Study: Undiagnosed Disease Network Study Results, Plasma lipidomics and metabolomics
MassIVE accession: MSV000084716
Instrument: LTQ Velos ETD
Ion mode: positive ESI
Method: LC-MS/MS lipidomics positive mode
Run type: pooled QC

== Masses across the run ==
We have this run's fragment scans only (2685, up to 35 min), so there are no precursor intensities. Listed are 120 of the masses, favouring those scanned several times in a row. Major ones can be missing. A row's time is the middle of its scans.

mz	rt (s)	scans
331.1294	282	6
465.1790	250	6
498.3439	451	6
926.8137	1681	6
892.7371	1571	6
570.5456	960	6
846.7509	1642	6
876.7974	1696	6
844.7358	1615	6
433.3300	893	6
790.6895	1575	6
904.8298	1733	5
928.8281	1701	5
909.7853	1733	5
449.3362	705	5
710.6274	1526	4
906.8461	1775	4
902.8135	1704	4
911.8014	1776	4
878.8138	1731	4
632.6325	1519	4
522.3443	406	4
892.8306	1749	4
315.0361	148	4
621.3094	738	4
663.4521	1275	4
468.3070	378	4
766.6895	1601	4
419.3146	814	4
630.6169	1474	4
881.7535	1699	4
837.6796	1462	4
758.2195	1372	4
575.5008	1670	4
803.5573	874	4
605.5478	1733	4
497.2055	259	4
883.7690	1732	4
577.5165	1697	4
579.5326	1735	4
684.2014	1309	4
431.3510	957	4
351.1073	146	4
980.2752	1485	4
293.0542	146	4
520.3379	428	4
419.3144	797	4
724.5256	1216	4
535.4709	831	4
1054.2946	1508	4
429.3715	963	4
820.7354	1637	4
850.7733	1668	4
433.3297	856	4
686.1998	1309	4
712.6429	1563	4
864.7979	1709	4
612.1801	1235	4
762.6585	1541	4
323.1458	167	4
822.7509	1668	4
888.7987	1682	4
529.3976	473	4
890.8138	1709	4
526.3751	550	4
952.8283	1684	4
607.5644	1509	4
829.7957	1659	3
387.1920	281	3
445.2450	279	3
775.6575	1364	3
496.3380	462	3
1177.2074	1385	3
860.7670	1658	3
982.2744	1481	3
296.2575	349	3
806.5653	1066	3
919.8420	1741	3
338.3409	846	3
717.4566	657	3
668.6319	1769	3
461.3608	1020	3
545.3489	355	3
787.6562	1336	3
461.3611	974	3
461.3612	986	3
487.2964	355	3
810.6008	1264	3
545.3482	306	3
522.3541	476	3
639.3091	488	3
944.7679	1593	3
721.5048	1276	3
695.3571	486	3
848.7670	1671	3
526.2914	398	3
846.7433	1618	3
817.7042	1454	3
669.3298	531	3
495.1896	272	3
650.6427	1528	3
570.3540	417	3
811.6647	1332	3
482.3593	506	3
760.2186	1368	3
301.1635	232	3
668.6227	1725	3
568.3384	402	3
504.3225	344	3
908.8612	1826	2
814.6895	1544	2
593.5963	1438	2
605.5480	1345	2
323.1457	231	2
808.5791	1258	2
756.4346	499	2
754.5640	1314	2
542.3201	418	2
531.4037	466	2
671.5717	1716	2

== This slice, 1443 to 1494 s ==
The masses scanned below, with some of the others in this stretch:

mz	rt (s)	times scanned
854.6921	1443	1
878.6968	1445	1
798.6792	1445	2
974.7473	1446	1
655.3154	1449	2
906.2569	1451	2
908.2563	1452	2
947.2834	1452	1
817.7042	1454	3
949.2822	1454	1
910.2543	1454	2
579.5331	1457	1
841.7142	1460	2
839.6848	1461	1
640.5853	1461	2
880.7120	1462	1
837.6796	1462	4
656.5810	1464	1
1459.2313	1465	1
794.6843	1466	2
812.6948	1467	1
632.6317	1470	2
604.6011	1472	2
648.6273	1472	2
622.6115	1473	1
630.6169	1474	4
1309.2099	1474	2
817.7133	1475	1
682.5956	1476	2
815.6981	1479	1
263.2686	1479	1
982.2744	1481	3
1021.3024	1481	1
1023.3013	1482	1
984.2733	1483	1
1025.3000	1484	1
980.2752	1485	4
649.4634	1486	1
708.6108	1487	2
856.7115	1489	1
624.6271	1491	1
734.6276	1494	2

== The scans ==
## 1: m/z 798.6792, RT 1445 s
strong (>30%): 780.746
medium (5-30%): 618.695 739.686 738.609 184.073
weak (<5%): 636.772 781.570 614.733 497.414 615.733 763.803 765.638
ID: Ion formula C47H92NO8+; adduct and structure open. A better scan would help confirm this.

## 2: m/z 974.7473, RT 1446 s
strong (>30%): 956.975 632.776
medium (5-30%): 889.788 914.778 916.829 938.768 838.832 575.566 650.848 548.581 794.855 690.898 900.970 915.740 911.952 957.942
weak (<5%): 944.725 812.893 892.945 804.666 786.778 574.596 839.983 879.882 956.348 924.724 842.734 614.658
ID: Tentative composition C54H104NO13+. A better scan would help confirm this.

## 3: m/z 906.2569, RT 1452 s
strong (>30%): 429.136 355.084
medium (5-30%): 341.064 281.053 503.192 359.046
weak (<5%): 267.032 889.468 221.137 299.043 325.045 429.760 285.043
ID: Reads as siloxane background ion. A better scan would help confirm this.

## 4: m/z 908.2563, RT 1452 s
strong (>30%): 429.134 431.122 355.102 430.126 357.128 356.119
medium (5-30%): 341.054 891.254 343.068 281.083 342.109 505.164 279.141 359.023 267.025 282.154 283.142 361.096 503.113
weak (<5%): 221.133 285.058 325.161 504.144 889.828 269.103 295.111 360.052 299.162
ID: Reads as siloxane background ion. A better scan would help confirm this.

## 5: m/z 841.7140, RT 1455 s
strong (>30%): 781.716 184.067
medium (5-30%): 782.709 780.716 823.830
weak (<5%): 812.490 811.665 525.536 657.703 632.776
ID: Tentative composition C49H98N2O6P+.

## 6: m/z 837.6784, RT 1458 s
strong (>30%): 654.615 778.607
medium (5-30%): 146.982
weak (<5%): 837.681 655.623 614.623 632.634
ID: Likely the lipid SM 42:1;O2 (C47H95N2O6P, [M+Na]+).
Peak assignments:
  837.681 precursor
  778.607 C44H86NNaO6P+ (loss of C3H9N)
  146.982 C2H5NaO4P+

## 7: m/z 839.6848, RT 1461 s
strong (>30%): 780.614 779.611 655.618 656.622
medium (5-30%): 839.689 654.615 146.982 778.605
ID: Tentative composition C47H95N2NaO6P+. The selected precursor is its M+2 isotope peak.

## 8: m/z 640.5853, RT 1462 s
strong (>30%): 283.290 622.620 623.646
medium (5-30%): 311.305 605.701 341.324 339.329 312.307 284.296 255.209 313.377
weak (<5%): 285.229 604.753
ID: Tentative composition C39H78NO5+. A better scan would help confirm this. Some main peaks are unassigned, so the spectrum may be mixed.

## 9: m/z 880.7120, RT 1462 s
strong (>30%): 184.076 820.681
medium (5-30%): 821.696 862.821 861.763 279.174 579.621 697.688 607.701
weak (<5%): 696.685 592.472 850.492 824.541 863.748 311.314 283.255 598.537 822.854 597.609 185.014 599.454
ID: Likely the lipid PC O-44:4 (C52H98NO7P, [M+H]+).
Peak assignments:
  696.685 C44H90NO4+
  279.174 C20H23O+
  184.076 C12H10NO+

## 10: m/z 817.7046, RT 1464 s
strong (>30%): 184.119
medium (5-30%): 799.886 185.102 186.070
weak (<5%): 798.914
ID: Tentative composition C47H96N2O6P+. The selected precursor is its M+2 isotope peak.

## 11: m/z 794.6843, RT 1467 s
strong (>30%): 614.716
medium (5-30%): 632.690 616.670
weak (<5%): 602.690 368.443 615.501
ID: Ion formula C48H92NO7+; adduct and structure open. A better scan would help confirm this. Some main peaks are unassigned, so the spectrum may be mixed.

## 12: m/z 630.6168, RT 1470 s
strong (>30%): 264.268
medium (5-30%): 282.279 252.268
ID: Tentatively the lipid Cer 42:2;O2 (C42H81NO3, [M+H-H2O]+).
Peak assignments:
  282.279 C18H36NO+
  264.268 C18H34N+
  252.268 C17H34N+

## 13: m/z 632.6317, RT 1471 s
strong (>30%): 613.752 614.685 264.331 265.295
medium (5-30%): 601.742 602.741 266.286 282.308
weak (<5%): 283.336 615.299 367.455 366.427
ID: Ion formula C42H82NO2+; adduct and structure open. A better scan would help confirm this. Some main peaks are unassigned, so the spectrum may be mixed.

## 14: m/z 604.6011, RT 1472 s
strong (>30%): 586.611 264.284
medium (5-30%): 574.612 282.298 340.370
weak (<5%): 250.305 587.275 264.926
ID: Reads as inorganic or metal-containing ion.

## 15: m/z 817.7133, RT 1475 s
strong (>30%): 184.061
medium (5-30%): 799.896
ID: Ion formula C47H98N2O6P+; adduct and structure open. A better scan would help confirm this.

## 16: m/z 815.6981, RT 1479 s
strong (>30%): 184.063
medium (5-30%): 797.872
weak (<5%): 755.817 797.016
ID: Tentative composition C47H96N2O6P+.

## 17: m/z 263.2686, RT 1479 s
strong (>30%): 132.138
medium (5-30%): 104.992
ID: Tentative composition C14H35N2O2+.
Peak assignments:
  132.138 C7H18NO+

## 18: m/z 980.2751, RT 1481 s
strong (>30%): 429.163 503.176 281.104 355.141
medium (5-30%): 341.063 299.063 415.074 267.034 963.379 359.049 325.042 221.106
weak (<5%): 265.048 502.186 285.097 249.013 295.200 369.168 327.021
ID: Likely formula C45H51NO22 ([M+Na]+, ion C45H51NNaO22+). A better scan would help confirm this.
Peak assignments:
  429.163 C34H21+
  355.141 C20H21NO5+•
  299.063 C12H13NO8+•
  281.104 C17H15NO3+•
  267.034 C8H11O10+
  265.048 C16H9O4+

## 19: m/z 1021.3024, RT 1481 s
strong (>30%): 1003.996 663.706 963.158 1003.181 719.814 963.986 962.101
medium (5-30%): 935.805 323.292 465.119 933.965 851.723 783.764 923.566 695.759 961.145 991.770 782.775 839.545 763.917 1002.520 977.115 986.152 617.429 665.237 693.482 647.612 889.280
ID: Tentative composition C47H54N2NaO22+. Another ion of the same compound would help confirm this.

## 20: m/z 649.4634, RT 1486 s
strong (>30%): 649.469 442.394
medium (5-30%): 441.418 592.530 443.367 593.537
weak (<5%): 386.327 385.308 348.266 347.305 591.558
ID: Tentatively Irgafos 168, CC(C)(C)c1ccc(OP(Oc2ccc(C(C)(C)C)cc2C(C)(C)C)Oc2ccc(C(C)(C)C)cc2C(C)(C)C)c(C(C)(C)C)c1 (C42H63O3P, [M+H]+). The selected precursor is its M+2 isotope peak.

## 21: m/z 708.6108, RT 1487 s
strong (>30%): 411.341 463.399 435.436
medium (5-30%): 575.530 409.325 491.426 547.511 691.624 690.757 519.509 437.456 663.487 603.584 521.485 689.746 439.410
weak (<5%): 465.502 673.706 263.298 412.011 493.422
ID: Ion formula C43H82NO6+; adduct and structure open. A better scan would help confirm this. Some main peaks are unassigned, so the spectrum may be mixed.

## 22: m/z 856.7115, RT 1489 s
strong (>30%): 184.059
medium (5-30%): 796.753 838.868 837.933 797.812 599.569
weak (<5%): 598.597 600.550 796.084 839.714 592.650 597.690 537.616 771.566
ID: Tentative composition C50H99NO7P+. A better scan would help confirm this.

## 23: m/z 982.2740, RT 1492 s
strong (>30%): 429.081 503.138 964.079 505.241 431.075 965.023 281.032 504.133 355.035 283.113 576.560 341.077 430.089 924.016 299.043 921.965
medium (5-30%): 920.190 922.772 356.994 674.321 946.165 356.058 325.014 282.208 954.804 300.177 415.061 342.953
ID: Tentative composition C43H52NO25+. A better scan would help confirm this.

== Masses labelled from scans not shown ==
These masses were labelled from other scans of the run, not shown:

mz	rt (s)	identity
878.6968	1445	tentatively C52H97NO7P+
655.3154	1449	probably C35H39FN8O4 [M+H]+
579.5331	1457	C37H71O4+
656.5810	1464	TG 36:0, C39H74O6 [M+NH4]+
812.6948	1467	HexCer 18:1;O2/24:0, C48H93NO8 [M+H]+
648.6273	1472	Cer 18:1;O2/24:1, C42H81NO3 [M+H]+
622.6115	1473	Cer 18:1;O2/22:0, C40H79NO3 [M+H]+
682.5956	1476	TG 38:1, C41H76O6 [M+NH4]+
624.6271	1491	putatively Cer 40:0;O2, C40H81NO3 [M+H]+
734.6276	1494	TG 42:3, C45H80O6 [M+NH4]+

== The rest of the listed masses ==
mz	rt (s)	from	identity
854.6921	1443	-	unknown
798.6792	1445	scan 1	probably C47H92NO8+
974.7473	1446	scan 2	tentatively C54H104NO13+
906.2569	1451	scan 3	probably a siloxane background ion
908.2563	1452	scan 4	probably a siloxane background ion
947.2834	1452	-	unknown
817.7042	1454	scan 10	perhaps an isotope peak of C47H96N2O6P+
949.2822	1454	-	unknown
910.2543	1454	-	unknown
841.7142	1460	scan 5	tentatively C49H98N2O6P+
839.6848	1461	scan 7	perhaps an isotope peak of C47H95N2NaO6P+
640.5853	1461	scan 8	tentatively C39H78NO5+ (the spectrum may be mixed)
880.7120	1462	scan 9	likely PC O-44:4, C52H98NO7P [M+H]+
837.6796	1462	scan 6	likely SM 42:1;O2, C47H95N2O6P [M+Na]+
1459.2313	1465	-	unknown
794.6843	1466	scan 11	probably C48H92NO7+ (the spectrum may be mixed)
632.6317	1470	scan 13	probably C42H82NO2+ (the spectrum may be mixed)
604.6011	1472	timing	probably [M+H-H2O]+ of the molecule that gives 622.6115 (Cer 18:1;O2/22:0)
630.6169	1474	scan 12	tentatively Cer 42:2;O2, C42H81NO3 [M+H-H2O]+
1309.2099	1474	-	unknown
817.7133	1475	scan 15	probably C47H98N2O6P+
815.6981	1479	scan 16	tentatively C47H96N2O6P+
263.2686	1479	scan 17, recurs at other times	tentatively C14H35N2O2+ (perhaps background, or a peak's tail)
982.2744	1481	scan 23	tentatively C43H52NO25+
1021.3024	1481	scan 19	tentatively C47H54N2NaO22+
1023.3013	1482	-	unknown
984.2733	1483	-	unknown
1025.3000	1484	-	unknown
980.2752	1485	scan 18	probably C45H51NO22 [M+Na]+
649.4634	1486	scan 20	perhaps an isotope peak of C42H64O3P+
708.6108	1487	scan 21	probably C43H82NO6+ (the spectrum may be mixed)
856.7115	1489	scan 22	tentatively C50H99NO7P+

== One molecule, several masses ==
- At 1473 s, 2 masses probably come from one molecule, Cer 18:1;O2/22:0 (C40H79NO3): 622.6115 [M+H]+ and 604.6011 [M+H-H2O]+.